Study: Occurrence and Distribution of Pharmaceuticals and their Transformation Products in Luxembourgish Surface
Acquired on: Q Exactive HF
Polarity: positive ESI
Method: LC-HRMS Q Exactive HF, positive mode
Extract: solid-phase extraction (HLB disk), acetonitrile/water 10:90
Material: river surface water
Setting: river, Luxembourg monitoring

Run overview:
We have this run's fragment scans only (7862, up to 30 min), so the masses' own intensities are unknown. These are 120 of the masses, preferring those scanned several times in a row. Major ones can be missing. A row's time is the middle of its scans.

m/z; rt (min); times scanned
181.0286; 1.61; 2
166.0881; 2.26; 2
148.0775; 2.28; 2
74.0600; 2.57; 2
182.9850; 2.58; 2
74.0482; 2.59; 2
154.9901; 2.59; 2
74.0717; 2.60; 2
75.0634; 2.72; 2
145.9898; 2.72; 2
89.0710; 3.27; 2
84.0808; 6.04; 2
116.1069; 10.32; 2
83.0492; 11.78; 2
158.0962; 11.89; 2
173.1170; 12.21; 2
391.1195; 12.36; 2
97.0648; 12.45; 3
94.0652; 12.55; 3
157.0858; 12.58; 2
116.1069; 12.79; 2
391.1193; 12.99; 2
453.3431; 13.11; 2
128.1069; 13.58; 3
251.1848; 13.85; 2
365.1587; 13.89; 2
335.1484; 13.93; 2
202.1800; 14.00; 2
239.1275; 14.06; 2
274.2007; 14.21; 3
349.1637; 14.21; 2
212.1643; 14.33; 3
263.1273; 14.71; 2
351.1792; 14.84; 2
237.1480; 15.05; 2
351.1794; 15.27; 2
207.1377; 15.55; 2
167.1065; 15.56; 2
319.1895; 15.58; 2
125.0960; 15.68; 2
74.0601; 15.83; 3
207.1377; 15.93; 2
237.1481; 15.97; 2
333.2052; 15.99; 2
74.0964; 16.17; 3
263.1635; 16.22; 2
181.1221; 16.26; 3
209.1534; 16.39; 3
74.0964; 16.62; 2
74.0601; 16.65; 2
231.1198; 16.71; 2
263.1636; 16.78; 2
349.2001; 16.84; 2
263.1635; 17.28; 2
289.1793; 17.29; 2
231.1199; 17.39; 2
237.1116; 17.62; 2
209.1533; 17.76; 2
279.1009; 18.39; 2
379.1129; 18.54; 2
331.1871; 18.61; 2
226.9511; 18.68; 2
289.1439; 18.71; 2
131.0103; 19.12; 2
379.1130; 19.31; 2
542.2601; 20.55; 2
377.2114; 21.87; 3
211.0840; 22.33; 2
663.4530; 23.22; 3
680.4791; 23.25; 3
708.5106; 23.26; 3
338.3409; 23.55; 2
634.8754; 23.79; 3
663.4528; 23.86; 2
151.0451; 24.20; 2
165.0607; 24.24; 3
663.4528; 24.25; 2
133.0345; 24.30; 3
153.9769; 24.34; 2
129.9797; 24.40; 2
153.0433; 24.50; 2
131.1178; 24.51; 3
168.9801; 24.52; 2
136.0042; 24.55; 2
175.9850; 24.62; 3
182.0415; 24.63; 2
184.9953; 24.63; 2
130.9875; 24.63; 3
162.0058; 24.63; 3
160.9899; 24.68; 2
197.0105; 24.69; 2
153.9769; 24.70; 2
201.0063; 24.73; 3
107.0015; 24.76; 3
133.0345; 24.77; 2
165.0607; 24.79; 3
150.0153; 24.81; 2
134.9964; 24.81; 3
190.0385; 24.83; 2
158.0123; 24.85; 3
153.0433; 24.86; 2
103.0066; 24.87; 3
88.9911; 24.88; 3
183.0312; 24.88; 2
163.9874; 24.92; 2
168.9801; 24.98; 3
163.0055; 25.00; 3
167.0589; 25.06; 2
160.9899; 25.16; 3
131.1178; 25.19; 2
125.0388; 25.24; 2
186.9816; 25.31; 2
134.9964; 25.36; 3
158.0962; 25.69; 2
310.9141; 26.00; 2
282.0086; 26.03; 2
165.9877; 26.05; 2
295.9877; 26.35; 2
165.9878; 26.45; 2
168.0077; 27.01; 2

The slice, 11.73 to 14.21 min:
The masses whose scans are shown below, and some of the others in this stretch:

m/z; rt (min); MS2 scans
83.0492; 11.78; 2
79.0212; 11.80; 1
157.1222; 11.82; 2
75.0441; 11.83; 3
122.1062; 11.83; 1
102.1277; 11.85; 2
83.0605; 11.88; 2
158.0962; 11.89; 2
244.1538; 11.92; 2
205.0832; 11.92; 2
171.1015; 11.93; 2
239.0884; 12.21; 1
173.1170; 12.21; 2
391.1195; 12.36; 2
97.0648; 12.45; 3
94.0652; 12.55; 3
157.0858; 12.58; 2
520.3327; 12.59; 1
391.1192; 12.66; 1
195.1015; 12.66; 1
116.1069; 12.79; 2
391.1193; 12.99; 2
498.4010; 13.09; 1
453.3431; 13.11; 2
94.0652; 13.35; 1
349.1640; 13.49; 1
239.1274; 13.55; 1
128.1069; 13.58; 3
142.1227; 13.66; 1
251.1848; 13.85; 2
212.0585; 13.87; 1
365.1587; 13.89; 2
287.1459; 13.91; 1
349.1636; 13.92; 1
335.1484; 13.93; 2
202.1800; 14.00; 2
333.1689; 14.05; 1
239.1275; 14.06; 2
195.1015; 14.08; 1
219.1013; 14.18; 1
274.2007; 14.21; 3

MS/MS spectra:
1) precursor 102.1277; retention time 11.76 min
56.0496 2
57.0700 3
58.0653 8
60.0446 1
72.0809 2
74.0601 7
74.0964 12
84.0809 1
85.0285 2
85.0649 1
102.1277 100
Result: [M+H]+ of C6H15N; best candidate, uncertain: Triethylamine, CCN(CC)CC. Likely class: Organonitrogen compounds.
Peak assignments:
- 57.0700 = C4H9+ (C2H7N lost)
- 58.0653 = C3H8N+ (C3H8 lost)
- 72.0809 = C4H10N+ (C2H6 lost)
- 74.0964 = C4H12N+ (C2H4 lost)
- 102.1277 = C6H16N+ precursor
Chance of each structure for C6H15N [M+H]+:
- Triethylamine, CCN(CC)CC, p=56%
- something else, p=44%

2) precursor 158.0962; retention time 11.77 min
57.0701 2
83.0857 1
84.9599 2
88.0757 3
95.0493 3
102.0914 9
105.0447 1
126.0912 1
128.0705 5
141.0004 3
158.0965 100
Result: Ion formula C11H12N+; adduct and structure open. A better scan would help confirm this.

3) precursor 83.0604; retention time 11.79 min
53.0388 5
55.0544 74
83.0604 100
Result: C4H7N2+; most likely C4H6N2 as [M+H]+. No structure assigned.

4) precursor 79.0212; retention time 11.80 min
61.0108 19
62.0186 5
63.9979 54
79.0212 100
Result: [M+H]+ of C2H6OS: Dimethyl sulfoxide, C[S+](C)[O-].
Peak assignments:
- 61.0108 = C2H5S+ (H2O lost)
- 79.0212 = C2H7OS+ precursor
Chance of each structure for C2H6OS [M+H]+:
- Dimethyl sulfoxide, C[S+](C)[O-], p=90%
- something else, p=10%

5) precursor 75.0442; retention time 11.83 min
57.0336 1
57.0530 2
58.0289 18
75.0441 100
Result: C3H7O2+; most likely C3H6O2 as [M+H]+. No structure assigned.

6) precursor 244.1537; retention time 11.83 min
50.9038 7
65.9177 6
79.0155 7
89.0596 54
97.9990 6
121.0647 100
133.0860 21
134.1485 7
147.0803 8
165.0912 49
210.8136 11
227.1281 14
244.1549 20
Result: [M+NH4]+ of C12H18O4; best candidate, uncertain: 2-[2-(2-phenoxyethoxy)ethoxy]ethanol, OCCOCCOCCOc1ccccc1. Likely class: Phenol ethers.
Peak assignments:
- 89.0596 = C4H9O2+
- 121.0647 = C8H9O+
- 133.0860 = C6H13O3+
- 147.0803 = C10H11O+
- 165.0912 = C10H13O2+
- 227.1281 = C12H19O4+ (NH3 lost)
- 244.1549 = C12H22NO4+ precursor
Chance of each structure for C12H18O4 [M+NH4]+:
- 2-[2-(2-phenoxyethoxy)ethoxy]ethanol, OCCOCCOCCOc1ccccc1, p=62%
- something else, p=38%

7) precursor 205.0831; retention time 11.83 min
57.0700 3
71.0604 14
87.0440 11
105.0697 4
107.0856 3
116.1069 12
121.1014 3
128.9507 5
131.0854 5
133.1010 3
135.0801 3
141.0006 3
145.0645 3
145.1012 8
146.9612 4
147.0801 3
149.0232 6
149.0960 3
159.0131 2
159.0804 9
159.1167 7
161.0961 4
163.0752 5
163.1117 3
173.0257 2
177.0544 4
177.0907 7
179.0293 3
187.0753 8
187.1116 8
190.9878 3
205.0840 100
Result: Ion formula C10H14NaO3+; adduct and structure open. Another ion of the same compound would help confirm this.

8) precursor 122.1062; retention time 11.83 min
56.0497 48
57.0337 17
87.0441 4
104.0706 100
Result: Not annotated.

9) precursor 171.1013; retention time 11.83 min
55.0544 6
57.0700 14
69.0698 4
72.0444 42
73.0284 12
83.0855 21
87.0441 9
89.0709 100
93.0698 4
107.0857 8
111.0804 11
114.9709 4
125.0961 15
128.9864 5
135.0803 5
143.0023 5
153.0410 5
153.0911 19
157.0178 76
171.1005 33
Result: Ion formula C9H15O3+; adduct and structure open. A better scan would help confirm this.

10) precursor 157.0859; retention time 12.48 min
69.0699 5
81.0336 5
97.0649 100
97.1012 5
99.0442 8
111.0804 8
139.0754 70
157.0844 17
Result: Ion formula C8H13O3+; adduct and structure open.
Peak assignments:
- 69.0699 = C5H9+ (C3H4O3 lost)
- 81.0336 = C5H5O+ (C3H8O2 lost)
- 97.0649 = C6H9O+ (C2H4O2 lost)
- 99.0442 = C5H7O2+ (C3H6O lost)
- 111.0804 = C7H11O+ (CH2O2 lost)
- 139.0754 = C8H11O2+ (H2O lost)
- 157.0844 = C8H13O3+ precursor

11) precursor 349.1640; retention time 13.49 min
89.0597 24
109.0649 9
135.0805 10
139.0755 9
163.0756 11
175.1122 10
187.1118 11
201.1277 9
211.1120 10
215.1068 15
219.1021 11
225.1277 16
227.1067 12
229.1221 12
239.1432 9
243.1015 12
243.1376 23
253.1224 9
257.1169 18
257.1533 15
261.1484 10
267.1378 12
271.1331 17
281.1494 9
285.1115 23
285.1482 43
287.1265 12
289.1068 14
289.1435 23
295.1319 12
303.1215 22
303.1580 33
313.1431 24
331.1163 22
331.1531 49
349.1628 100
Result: C19H25O6+; most likely C19H24O6 as [M+H]+. No structure assigned.
Peak assignments:
- 89.0597 = C4H9O2+
- 109.0649 = C7H9O+
- 135.0805 = C9H11O+
- 139.0755 = C8H11O2+
- 163.0756 = C10H11O2+
- 175.1122 = C12H15O+
- 187.1118 = C13H15O+
- 201.1277 = C14H17O+
- 211.1120 = C15H15O+
- 215.1068 = C14H15O2+
- 219.1021 = C13H15O3+
- 225.1277 = C16H17O+
- 227.1067 = C15H15O2+
- 229.1221 = C15H17O2+
- 239.1432 = C17H19O+
- 243.1015 = C15H15O3+
- 243.1376 = C16H19O2+
- 253.1224 = C17H17O2+
- 257.1169 = C16H17O3+ (C3H8O3 lost)
- 257.1533 = C17H21O2+ (C2H4O4 lost)
- 261.1484 = C16H21O3+ (C3H4O3 lost)
- 267.1378 = C18H19O2+
- 271.1331 = C17H19O3+ (C2H6O3 lost)
- 285.1115 = C17H17O4+
- 285.1482 = C18H21O3+ (CH2O2 + H2O lost)
- 289.1068 = C16H17O5+ (C3H8O lost)
- 289.1435 = C17H21O4+ (C2H4O2 lost)
- 295.1319 = C19H19O3+ (3 H2O lost)
- 313.1431 = C19H21O4+ (2 H2O lost)
- 331.1531 = C19H23O5+ (H2O lost)
- 349.1628 = C19H25O6+ precursor

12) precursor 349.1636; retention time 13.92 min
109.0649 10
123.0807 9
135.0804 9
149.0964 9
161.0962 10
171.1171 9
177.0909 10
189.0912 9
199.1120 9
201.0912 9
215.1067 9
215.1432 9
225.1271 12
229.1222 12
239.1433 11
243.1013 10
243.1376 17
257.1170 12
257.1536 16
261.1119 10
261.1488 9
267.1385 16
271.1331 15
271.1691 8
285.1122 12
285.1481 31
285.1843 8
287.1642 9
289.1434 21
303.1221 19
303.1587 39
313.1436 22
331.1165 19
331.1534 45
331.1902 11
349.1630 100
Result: C19H25O6+; most likely C19H24O6 as [M+H]+. No structure assigned.
Peak assignments:
- 109.0649 = C7H9O+
- 123.0807 = C8H11O+
- 135.0804 = C9H11O+
- 149.0964 = C10H13O+
- 161.0962 = C11H13O+
- 171.1171 = C13H15+
- 177.0909 = C11H13O2+
- 189.0912 = C12H13O2+
- 199.1120 = C14H15O+
- 201.0912 = C13H13O2+
- 215.1067 = C14H15O2+
- 215.1432 = C15H19O+
- 225.1271 = C16H17O+
- 229.1222 = C15H17O2+
- 239.1433 = C17H19O+
- 243.1013 = C15H15O3+
- 243.1376 = C16H19O2+
- 257.1170 = C16H17O3+ (C3H8O3 lost)
- 257.1536 = C17H21O2+ (C2H4O4 lost)
- 261.1119 = C15H17O4+ (C4H8O2 lost)
- 261.1488 = C16H21O3+ (C3H4O3 lost)
- 267.1385 = C18H19O2+
- 271.1331 = C17H19O3+ (C2H6O3 lost)
- 271.1691 = C18H23O2+ (CH2O4 lost)
- 285.1122 = C17H17O4+
- 285.1481 = C18H21O3+ (CH2O2 + H2O lost)
- 287.1642 = C18H23O3+ (CH2O3 lost)
- 289.1434 = C17H21O4+ (C2H4O2 lost)
- 303.1221 = C17H19O5+ (C2H6O lost)
- 303.1587 = C18H23O4+ (CH2O2 lost)
- 313.1436 = C19H21O4+ (2 H2O lost)
- 331.1534 = C19H23O5+ (H2O lost)
- 349.1630 = C19H25O6+ precursor

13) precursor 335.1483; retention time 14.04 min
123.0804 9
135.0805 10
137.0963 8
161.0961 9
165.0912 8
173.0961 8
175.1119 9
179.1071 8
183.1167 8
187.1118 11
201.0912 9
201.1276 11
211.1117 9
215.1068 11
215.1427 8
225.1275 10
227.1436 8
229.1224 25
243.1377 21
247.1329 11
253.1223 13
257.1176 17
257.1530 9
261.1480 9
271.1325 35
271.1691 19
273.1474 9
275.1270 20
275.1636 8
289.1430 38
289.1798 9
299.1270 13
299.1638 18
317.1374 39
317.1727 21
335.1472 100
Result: C18H23O6+; most likely C18H22O6 as [M+H]+. No structure assigned.
Peak assignments:
- 123.0804 = C8H11O+
- 135.0805 = C9H11O+
- 137.0963 = C9H13O+
- 161.0961 = C11H13O+
- 165.0912 = C10H13O2+
- 173.0961 = C12H13O+
- 175.1119 = C12H15O+
- 179.1071 = C11H15O2+
- 183.1167 = C14H15+
- 187.1118 = C13H15O+
- 201.0912 = C13H13O2+
- 201.1276 = C14H17O+
- 211.1117 = C15H15O+
- 215.1068 = C14H15O2+
- 215.1427 = C15H19O+
- 225.1275 = C16H17O+
- 227.1436 = C16H19O+
- 229.1224 = C15H17O2+
- 243.1377 = C16H19O2+ (C2H4O4 lost)
- 247.1329 = C15H19O3+ (C3H4O3 lost)
- 253.1223 = C17H17O2+
- 257.1176 = C16H17O3+ (C2H6O3 lost)
- 257.1530 = C17H21O2+ (CH2O4 lost)
- 261.1480 = C16H21O3+ (C2H2O3 lost)
- 271.1325 = C17H19O3+ (CH2O2 + H2O lost)
- 275.1270 = C16H19O4+ (C2H4O2 lost)
- 289.1430 = C17H21O4+ (CH2O2 lost)
- 299.1270 = C18H19O4+ (2 H2O lost)
- 317.1374 = C18H21O5+ (H2O lost)
- 335.1472 = C18H23O6+ precursor

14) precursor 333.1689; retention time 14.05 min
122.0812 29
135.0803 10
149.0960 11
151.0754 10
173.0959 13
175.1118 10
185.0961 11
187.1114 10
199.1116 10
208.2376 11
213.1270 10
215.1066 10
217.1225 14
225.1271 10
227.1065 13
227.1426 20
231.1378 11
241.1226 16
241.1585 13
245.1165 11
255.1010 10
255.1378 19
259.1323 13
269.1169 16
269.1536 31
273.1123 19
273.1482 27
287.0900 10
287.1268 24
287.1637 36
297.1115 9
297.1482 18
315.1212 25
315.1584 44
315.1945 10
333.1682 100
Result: Ion formula C19H25O5+; adduct and structure open.
Peak assignments:
- 135.0803 = C9H11O+
- 149.0960 = C10H13O+
- 151.0754 = C9H11O2+
- 173.0959 = C12H13O+
- 175.1118 = C12H15O+
- 185.0961 = C13H13O+
- 187.1114 = C13H15O+
- 199.1116 = C14H15O+
- 213.1270 = C15H17O+
- 215.1066 = C14H15O2+
- 217.1225 = C14H17O2+
- 225.1271 = C16H17O+
- 227.1065 = C15H15O2+
- 227.1426 = C16H19O+
- 231.1378 = C15H19O2+
- 241.1226 = C16H17O2+ (C3H8O3 lost)
- 241.1585 = C17H21O+ (C2H4O4 lost)
- 245.1165 = C15H17O3+ (C4H8O2 lost)
- 255.1010 = C16H15O3+
- 255.1378 = C17H19O2+ (C2H6O3 lost)
- 259.1323 = C16H19O3+ (C3H6O2 lost)
- 269.1169 = C17H17O3+
- 269.1536 = C18H21O2+ (CH2O2 + H2O lost)
- 273.1123 = C16H17O4+ (C3H8O lost)
- 273.1482 = C17H21O3+ (C2H4O2 lost)
- 287.1268 = C17H19O4+ (C2H6O lost)
- 287.1637 = C18H23O3+ (CH2O2 lost)
- 297.1482 = C19H21O3+ (2 H2O lost)
- 315.1584 = C19H23O4+ (H2O lost)
- 333.1682 = C19H25O5+ precursor

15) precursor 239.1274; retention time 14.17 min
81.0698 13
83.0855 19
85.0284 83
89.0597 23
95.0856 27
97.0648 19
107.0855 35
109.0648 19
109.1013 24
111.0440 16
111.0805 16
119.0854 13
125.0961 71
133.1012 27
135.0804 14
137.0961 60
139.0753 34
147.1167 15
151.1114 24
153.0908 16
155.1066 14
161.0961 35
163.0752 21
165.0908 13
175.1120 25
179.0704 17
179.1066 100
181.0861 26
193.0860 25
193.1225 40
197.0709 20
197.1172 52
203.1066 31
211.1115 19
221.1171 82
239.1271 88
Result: C13H19O4+; most likely C13H18O4 as [M+H]+. No structure assigned.
Peak assignments:
- 81.0698 = C6H9+
- 83.0855 = C6H11+
- 85.0284 = C4H5O2+
- 89.0597 = C4H9O2+
- 95.0856 = C7H11+
- 97.0648 = C6H9O+
- 107.0855 = C8H11+
- 109.0648 = C7H9O+
- 109.1013 = C8H13+
- 111.0440 = C6H7O2+
- 111.0805 = C7H11O+
- 119.0854 = C9H11+
- 125.0961 = C8H13O+
- 133.1012 = C10H13+
- 135.0804 = C9H11O+
- 137.0961 = C9H13O+
- 139.0753 = C8H11O2+
- 147.1167 = C11H15+ (C2H4O4 lost)
- 151.1114 = C10H15O+ (C3H4O3 lost)
- 153.0908 = C9H13O2+ (C4H6O2 lost)
- 155.1066 = C9H15O2+ (C4H4O2 lost)
- 161.0961 = C11H13O+ (C2H6O3 lost)
- 163.0752 = C10H11O2+ (C3H8O2 lost)
- 165.0908 = C10H13O2+ (C3H6O2 lost)
- 175.1120 = C12H15O+ (CH2O2 + H2O lost)
- 179.0704 = C10H11O3+ (C3H8O lost)
- 179.1066 = C11H15O2+ (C2H4O2 lost)
- 181.0861 = C10H13O3+ (C3H6O lost)
- 193.0860 = C11H13O3+ (C2H6O lost)
- 193.1225 = C12H17O2+ (CH2O2 lost)
- 197.1172 = C11H17O3+ (C2H2O lost)
- 203.1066 = C13H15O2+ (2 H2O lost)
- 221.1171 = C13H17O3+ (H2O lost)
- 239.1271 = C13H19O4+ precursor

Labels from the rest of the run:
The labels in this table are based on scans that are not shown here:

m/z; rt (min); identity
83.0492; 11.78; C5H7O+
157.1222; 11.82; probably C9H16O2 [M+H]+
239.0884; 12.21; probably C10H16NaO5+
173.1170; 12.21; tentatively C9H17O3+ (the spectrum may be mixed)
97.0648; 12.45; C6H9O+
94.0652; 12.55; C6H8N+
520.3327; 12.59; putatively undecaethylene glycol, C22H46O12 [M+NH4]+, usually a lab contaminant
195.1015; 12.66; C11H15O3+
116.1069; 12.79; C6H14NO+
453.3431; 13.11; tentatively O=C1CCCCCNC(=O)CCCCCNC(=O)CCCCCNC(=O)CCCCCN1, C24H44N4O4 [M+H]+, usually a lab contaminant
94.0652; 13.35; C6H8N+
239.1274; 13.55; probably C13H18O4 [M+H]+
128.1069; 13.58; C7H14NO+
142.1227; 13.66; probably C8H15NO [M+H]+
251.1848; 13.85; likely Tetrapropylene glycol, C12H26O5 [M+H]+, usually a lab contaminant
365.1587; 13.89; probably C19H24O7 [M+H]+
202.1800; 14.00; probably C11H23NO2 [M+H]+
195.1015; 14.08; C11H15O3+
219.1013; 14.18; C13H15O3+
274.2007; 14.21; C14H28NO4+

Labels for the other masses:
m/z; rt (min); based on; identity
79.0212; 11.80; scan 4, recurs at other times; Dimethyl sulfoxide, C2H6OS [M+H]+, usually a lab contaminant (perhaps background, or a peak's tail)
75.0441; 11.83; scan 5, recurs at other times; probably C3H6O2 [M+H]+ (perhaps background, or a peak's tail)
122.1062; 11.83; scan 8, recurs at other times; not assigned (perhaps background, or a peak's tail)
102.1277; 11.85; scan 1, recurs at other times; tentatively Triethylamine, C6H15N [M+H]+, usually a lab contaminant (perhaps background, or a peak's tail)
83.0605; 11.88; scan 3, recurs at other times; probably C4H6N2 [M+H]+ (perhaps background, or a peak's tail)
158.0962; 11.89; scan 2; probably C11H12N+
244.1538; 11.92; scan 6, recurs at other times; tentatively 2-[2-(2-phenoxyethoxy)ethoxy]ethanol, C12H18O4 [M+NH4]+, usually a lab contaminant (perhaps background, or a peak's tail)
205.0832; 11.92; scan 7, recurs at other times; probably C10H14NaO3+ (perhaps background, or a peak's tail)
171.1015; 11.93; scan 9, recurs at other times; probably C9H15O3+ (perhaps background, or a peak's tail)
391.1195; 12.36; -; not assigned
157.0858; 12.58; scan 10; C8H13O3+
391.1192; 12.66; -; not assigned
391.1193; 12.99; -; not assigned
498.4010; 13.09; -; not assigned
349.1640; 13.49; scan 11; probably C19H24O6 [M+H]+
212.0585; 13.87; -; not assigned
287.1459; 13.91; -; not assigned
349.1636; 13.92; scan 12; probably C19H24O6 [M+H]+
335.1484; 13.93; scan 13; probably C18H22O6 [M+H]+
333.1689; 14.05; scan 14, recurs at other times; C19H25O5+ (perhaps background, or a peak's tail)
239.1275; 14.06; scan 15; probably C13H18O4 [M+H]+